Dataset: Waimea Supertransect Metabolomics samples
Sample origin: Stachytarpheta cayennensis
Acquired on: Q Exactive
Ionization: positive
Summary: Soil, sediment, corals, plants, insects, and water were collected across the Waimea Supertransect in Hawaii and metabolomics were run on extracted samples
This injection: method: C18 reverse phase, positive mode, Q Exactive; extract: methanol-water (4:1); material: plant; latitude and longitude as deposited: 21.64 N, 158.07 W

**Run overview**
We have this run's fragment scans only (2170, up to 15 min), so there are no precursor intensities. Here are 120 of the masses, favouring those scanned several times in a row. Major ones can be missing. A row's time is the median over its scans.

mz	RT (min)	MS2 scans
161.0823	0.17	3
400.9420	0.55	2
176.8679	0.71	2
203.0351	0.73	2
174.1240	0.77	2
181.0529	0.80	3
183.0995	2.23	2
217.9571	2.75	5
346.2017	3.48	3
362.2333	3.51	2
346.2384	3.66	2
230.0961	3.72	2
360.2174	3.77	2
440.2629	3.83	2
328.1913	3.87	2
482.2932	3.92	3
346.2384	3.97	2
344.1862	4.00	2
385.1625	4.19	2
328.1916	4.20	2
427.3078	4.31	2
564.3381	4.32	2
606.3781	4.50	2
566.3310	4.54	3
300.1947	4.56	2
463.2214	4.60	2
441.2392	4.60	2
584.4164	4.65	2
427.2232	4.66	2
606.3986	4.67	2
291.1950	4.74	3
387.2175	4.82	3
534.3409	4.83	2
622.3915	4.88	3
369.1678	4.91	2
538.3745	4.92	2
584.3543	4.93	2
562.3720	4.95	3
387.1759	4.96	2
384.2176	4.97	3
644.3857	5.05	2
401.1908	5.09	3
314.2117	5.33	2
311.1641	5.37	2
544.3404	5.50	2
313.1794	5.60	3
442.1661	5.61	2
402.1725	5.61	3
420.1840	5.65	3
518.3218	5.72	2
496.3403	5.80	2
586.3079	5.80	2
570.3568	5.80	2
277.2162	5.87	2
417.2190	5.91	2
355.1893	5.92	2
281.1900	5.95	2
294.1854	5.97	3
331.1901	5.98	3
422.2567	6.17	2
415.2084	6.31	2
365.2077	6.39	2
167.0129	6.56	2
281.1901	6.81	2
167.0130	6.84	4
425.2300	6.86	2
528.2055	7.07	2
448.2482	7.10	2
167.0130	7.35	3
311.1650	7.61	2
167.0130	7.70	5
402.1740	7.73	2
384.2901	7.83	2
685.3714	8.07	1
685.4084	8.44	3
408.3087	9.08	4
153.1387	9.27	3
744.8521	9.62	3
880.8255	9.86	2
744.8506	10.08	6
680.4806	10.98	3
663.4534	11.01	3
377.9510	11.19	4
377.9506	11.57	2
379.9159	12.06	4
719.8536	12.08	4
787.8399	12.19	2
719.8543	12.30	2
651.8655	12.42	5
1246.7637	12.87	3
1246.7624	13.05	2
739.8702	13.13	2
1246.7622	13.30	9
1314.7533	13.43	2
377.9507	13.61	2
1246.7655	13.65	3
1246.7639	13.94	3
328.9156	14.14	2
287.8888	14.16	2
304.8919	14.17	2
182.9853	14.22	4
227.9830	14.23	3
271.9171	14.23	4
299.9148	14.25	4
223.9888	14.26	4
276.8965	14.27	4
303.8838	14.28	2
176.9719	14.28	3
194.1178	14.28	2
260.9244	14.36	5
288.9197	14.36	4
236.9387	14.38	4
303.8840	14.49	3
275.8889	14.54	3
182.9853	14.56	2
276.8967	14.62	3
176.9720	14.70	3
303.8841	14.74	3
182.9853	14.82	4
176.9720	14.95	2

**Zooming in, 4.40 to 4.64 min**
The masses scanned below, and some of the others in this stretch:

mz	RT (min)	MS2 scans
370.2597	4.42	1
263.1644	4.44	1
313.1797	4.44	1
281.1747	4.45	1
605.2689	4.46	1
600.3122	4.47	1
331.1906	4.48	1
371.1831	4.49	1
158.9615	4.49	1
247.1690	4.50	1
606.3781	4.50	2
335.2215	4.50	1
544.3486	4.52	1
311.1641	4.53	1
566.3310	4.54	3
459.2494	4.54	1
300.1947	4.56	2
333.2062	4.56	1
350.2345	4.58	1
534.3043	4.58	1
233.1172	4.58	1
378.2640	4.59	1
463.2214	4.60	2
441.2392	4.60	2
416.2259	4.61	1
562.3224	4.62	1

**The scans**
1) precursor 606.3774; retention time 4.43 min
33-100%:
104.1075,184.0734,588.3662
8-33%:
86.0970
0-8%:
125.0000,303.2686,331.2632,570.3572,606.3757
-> Ranked ion formulas (unconfirmed): C30H57NO9P+ 0.78; C35H53NNaO6+ 0.09; C32H57KNO7+ 0.09. If right, neutral C30H56NO9P, [M+H]+. Under C30H57NO9P+: fragment formulas: 588.3662 C30H55NO8P+, 570.3572 C30H53NO7P+, 184.0734 C5H15NO4P+, 125.0000 C2H6O4P+, 104.1075 C5H14NO+, 86.0970 C5H12N+. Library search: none.

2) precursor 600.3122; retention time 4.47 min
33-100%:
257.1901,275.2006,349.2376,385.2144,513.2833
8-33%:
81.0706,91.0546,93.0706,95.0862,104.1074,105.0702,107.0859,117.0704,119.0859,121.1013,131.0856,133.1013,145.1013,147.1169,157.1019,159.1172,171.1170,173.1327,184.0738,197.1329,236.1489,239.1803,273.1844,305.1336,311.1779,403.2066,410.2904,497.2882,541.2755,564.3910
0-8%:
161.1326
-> By mass alone: 173.1327 C13H17+, 171.1170 C13H15+, 161.1326 C12H17+, 159.1172 C12H15+, 157.1019 C12H13+, 147.1169 C11H15+, 145.1013 C11H13+, 133.1013 C10H13+, 131.0856 C10H11+, 121.1013 C9H13+, 119.0859 C9H11+, 117.0704 C9H9+, 107.0859 C8H11+, 105.0702 C8H9+, 104.1074 C5H14NO+, 95.0862 C7H11+, 93.0706 C7H9+, 91.0546 C7H7+, 81.0706 C6H9+. Possible markers: 104.1074 (choline). No confident formula. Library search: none.

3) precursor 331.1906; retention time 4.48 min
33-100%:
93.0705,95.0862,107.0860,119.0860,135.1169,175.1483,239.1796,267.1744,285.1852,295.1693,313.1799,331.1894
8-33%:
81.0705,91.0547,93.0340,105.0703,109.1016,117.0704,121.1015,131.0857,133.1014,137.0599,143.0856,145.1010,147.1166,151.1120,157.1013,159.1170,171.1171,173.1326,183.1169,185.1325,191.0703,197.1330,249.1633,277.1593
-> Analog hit: Gitoxigenin | CC12CCC(O)CC1CCC1C2CCC2(C)C(C3=CC(=O)OC3)C(O)CC12O | [M+H-H2O]+ | delta -42.0470 | -C3H6. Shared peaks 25, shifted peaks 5. That gives C20H27O4+. Treat the relationship as a lead only.
Peaks:
  81.0705 = C6H9+
  91.0547 = C7H7+
  93.0705 = C7H9+
  95.0862 = C7H11+
  105.0703 = C8H9+
  107.0860 = C8H11+
  109.1016 = C8H13+
  117.0704 = C9H9+
  119.0860 = C9H11+
  121.1015 = C9H13+
  131.0857 = C10H11+
  133.1014 = C10H13+
  135.1169 = C10H15+
  143.0856 = C11H11+
  145.1010 = C11H13+
  147.1166 = C11H15+
  157.1013 = C12H13+
  159.1170 = C12H15+
  171.1171 = C13H15+
  173.1326 = C13H17+
  183.1169 = C14H15+
  185.1325 = C14H17+
  197.1330 = C15H17+
  267.1744 = C19H23O+
  277.1593 = C20H21O+
  295.1693 = C20H23O2+
  313.1799 = C20H25O3+
  331.1894 = C20H27O4+ (precursor)

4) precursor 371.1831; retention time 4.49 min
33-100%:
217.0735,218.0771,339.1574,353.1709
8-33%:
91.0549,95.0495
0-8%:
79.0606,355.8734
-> Ion formula C20H28NaO5+; adduct and structure open. A better scan would help confirm this.

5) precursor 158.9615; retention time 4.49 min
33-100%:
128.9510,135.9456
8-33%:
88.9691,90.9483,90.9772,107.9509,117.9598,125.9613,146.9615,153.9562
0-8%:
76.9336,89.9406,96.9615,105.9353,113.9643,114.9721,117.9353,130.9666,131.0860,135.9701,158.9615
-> Likely salt cluster ion.

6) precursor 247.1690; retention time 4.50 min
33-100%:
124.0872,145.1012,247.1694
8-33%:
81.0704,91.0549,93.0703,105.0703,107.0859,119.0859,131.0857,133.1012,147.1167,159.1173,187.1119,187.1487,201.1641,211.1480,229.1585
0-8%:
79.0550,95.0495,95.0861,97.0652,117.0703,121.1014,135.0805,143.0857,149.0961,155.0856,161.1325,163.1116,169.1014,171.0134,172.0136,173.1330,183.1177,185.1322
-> Ion formula C16H23O2+; adduct and structure open.
Peaks:
  79.0550 = C6H7+
  81.0704 = C6H9+
  91.0549 = C7H7+
  93.0703 = C7H9+
  95.0861 = C7H11+
  97.0652 = C6H9O+
  105.0703 = C8H9+
  107.0859 = C8H11+
  117.0703 = C9H9+
  119.0859 = C9H11+
  121.1014 = C9H13+
  131.0857 = C10H11+
  133.1012 = C10H13+
  135.0805 = C9H11O+
  143.0857 = C11H11+
  145.1012 = C11H13+
  147.1167 = C11H15+
  149.0961 = C10H13O+
  159.1173 = C12H15+
  161.1325 = C12H17+
  163.1116 = C11H15O+
  169.1014 = C13H13+
  183.1177 = C14H15+
  185.1322 = C14H17+
  187.1119 = C13H15O+
  187.1487 = C14H19+
  201.1641 = C15H21+
  211.1480 = C16H19+
  229.1585 = C16H21O+
  247.1694 = C16H23O2+ (precursor)

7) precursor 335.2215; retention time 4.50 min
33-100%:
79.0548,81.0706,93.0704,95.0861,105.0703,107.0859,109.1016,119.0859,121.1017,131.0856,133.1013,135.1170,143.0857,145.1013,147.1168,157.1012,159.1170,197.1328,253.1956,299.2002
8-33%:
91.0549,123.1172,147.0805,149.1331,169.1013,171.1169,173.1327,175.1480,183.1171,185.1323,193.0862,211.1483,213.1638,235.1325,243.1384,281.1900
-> Likely formula C20H30O4 ([M+H]+, ion C20H31O4+).
Peaks:
  79.0548 = C6H7+
  81.0706 = C6H9+
  91.0549 = C7H7+
  93.0704 = C7H9+
  95.0861 = C7H11+
  105.0703 = C8H9+
  107.0859 = C8H11+
  109.1016 = C8H13+
  119.0859 = C9H11+
  121.1017 = C9H13+
  123.1172 = C9H15+
  131.0856 = C10H11+
  133.1013 = C10H13+
  135.1170 = C10H15+
  143.0857 = C11H11+
  145.1013 = C11H13+
  147.0805 = C10H11O+
  147.1168 = C11H15+
  149.1331 = C11H17+
  157.1012 = C12H13+
  159.1170 = C12H15+
  169.1013 = C13H13+
  171.1169 = C13H15+
  173.1327 = C13H17+
  175.1480 = C13H19+
  183.1171 = C14H15+
  185.1323 = C14H17+
  193.0862 = C11H13O3+
  213.1638 = C16H21+
  253.1956 = C19H25+
  281.1900 = C20H25O+
  299.2002 = C20H27O2+

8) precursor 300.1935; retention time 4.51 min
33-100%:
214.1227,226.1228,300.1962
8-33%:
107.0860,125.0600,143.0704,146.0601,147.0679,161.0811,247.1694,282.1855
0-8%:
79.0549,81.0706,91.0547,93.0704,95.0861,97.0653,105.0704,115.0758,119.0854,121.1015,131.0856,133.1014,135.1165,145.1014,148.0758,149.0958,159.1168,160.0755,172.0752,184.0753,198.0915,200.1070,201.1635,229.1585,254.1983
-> Best ion formula, uncertain: C19H26NO2+.
Peaks:
  79.0549 = C6H7+
  81.0706 = C6H9+
  91.0547 = C7H7+
  93.0704 = C7H9+
  95.0861 = C7H11+
  97.0653 = C6H9O+
  105.0704 = C8H9+
  107.0860 = C8H11+
  115.0758 = C6H11O2+
  119.0854 = C9H11+
  121.1015 = C9H13+
  125.0600 = C7H9O2+
  131.0856 = C10H11+
  133.1014 = C10H13+
  135.1165 = C10H15+
  145.1014 = C11H13+
  146.0601 = C9H8NO+
  147.0679 = C9H9NO+•
  148.0758 = C9H10NO+
  149.0958 = C10H13O+
  159.1168 = C12H15+
  160.0755 = C10H10NO+
  184.0753 = C12H10NO+
  198.0915 = C13H12NO+
  200.1070 = C13H14NO+
  201.1635 = C15H21+
  214.1227 = C14H16NO+
  226.1228 = C15H16NO+
  229.1585 = C16H21O+
  247.1694 = C16H23O2+
  282.1855 = C19H24NO+
  300.1962 = C19H26NO2+ (precursor)

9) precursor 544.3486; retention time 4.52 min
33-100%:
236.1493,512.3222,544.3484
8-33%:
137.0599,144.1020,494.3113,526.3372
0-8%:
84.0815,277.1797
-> Ion C28H50NO9+; neutral C28H49NO9, RDBE 5; structure open.
Peaks:
  137.0599 = C8H9O2+
  144.1020 = C7H14NO2+
  236.1493 = C10H22NO5+
  494.3113 = C27H44NO7+
  512.3222 = C27H46NO8+
  526.3372 = C28H48NO8+
  544.3484 = C28H50NO9+ (precursor)

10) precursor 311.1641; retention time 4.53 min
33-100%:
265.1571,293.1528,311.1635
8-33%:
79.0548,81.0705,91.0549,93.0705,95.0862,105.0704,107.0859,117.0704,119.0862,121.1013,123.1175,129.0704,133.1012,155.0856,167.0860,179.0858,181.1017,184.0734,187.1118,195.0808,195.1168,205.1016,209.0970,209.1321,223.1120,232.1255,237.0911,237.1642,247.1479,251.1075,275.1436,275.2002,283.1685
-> Ion formula C20H23O3+; adduct and structure open.
Peaks:
  79.0548 = C6H7+
  81.0705 = C6H9+
  91.0549 = C7H7+
  93.0705 = C7H9+
  95.0862 = C7H11+
  105.0704 = C8H9+
  107.0859 = C8H11+
  117.0704 = C9H9+
  119.0862 = C9H11+
  121.1013 = C9H13+
  123.1175 = C9H15+
  129.0704 = C10H9+
  133.1012 = C10H13+
  155.0856 = C12H11+
  167.0860 = C13H11+
  179.0858 = C14H11+
  181.1017 = C14H13+
  187.1118 = C13H15O+
  195.0808 = C14H11O+
  195.1168 = C15H15+
  205.1016 = C16H13+
  209.0970 = C15H13O+
  223.1120 = C16H15O+
  232.1255 = C18H16+•
  237.0911 = C16H13O2+
  237.1642 = C18H21+
  247.1479 = C19H19+
  251.1075 = C17H15O2+
  275.1436 = C20H19O+
  311.1635 = C20H23O3+ (precursor)

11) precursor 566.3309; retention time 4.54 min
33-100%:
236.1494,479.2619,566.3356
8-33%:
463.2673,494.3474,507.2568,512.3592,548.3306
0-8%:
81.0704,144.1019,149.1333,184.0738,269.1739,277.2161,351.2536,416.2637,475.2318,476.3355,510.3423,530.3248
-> Ranked ion formulas (unconfirmed): C28H49NNaO9+ 0.10. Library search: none.

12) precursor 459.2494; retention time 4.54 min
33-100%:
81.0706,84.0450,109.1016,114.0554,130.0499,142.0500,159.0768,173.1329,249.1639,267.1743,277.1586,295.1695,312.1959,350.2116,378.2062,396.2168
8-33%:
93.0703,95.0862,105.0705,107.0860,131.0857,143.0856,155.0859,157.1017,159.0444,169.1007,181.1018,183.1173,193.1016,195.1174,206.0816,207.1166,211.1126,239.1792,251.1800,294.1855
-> Best ion formula, uncertain: C25H35N2O6+. This ion alone may not settle the call.
Peaks:
  81.0706 = C6H9+
  84.0450 = C4H6NO+
  93.0703 = C7H9+
  95.0862 = C7H11+
  105.0705 = C8H9+
  107.0860 = C8H11+
  109.1016 = C8H13+
  114.0554 = C5H8NO2+
  130.0499 = C5H8NO3+
  131.0857 = C10H11+
  142.0500 = C6H8NO3+
  143.0856 = C11H11+
  155.0859 = C12H11+
  157.1017 = C12H13+
  159.0444 = C10H7O2+
  159.0768 = C6H11N2O3+
  173.1329 = C13H17+
  181.1018 = C14H13+
  183.1173 = C14H15+
  193.1016 = C15H13+
  195.1174 = C15H15+
  206.0816 = C11H12NO3+
  207.1166 = C16H15+
  211.1126 = C15H15O+
  239.1792 = C18H23+
  249.1639 = C19H21+
  251.1800 = C19H23+
  267.1743 = C19H23O+
  277.1586 = C20H21O+
  294.1855 = C20H24NO+
  295.1695 = C20H23O2+
  312.1959 = C20H26NO2+
  350.2116 = C23H28NO2+
  378.2062 = C24H28NO3+
  396.2168 = C24H30NO4+

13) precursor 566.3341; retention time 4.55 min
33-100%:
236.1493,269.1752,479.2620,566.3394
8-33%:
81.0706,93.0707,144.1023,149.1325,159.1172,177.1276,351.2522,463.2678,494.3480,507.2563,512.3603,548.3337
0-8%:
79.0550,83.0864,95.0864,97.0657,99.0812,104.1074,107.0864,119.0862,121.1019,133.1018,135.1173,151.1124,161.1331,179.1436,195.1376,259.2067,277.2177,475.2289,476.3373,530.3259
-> By mass alone: 159.1172 C12H15+, 149.1325 C11H17+, 144.1023 C7H14NO2+, 107.0864 C8H11+, 93.0707 C7H9+, 81.0706 C6H9+. No confident formula. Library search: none.

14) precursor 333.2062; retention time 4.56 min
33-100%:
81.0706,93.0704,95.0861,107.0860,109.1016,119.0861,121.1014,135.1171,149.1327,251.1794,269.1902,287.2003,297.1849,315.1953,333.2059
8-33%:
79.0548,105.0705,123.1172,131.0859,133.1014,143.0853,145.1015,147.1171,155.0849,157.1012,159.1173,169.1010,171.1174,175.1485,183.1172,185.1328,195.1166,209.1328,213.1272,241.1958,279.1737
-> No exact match. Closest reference: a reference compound, C=C1CCC2C(C)(C(=O)O)CCCC2(C)C1CCC(=CCO)CO ([M+H-H2O]+ 319.2268), shifted by +13.9793 (+O -H2). (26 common, 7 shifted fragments) Ion formula C20H29O4+. The link is tentative.
Peaks:
  79.0548 = C6H7+
  81.0706 = C6H9+
  93.0704 = C7H9+
  95.0861 = C7H11+
  105.0705 = C8H9+
  107.0860 = C8H11+
  109.1016 = C8H13+
  119.0861 = C9H11+
  121.1014 = C9H13+
  123.1172 = C9H15+
  131.0859 = C10H11+
  133.1014 = C10H13+
  135.1171 = C10H15+
  143.0853 = C11H11+
  145.1015 = C11H13+
  147.1171 = C11H15+
  149.1327 = C11H17+
  157.1012 = C12H13+
  159.1173 = C12H15+
  171.1174 = C13H15+
  185.1328 = C14H17+
  213.1272 = C15H17O+
  269.1902 = C19H25O+
  287.2003 = C19H27O2+
  297.1849 = C20H25O2+
  315.1953 = C20H27O3+
  333.2059 = C20H29O4+ (precursor)

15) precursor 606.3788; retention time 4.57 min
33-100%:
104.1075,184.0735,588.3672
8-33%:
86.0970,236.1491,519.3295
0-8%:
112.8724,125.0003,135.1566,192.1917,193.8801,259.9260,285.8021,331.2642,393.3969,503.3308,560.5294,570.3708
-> By mass alone: 104.1075 C5H14NO+, 86.0970 C5H12N+. Possible markers: 104.1075 (choline). No confident formula. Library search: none.

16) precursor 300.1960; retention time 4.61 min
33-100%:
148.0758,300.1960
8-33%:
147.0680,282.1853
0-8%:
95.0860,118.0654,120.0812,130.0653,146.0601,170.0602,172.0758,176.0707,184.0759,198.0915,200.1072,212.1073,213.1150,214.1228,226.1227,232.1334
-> Likely formula C19H25NO2 ([M+H]+, ion C19H26NO2+).
Peaks:
  120.0812 = C8H10N+
  146.0601 = C9H8NO+
  147.0680 = C9H9NO+•
  148.0758 = C9H10NO+
  176.0707 = C10H10NO2+
  198.0915 = C13H12NO+
  200.1072 = C13H14NO+
  212.1073 = C14H14NO+
  214.1228 = C14H16NO+
  226.1227 = C15H16NO+
  232.1334 = C14H18NO2+
  282.1853 = C19H24NO+
  300.1960 = C19H26NO2+ (precursor)

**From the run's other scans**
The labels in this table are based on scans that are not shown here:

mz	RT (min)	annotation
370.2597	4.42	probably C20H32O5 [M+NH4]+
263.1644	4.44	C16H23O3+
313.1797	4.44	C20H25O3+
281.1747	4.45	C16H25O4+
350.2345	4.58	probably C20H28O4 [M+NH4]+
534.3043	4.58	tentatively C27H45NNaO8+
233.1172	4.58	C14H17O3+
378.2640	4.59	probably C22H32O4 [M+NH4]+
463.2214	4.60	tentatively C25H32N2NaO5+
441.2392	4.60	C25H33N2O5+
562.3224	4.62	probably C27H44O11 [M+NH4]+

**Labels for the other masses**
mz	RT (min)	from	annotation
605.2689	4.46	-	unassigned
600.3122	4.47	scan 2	unassigned
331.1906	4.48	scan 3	C20H27O4+
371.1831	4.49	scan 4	probably C20H28NaO5+
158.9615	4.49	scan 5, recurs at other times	probably a salt cluster ion (perhaps background, or a peak's tail)
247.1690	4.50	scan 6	C16H23O2+
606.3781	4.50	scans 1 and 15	unassigned
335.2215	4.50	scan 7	probably C20H30O4 [M+H]+
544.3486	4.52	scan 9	C28H50NO9+
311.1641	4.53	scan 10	C20H23O3+
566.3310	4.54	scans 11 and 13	unassigned
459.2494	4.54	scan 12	tentatively C25H35N2O6+
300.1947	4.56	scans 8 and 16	probably C19H25NO2 [M+H]+
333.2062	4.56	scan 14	C20H29O4+
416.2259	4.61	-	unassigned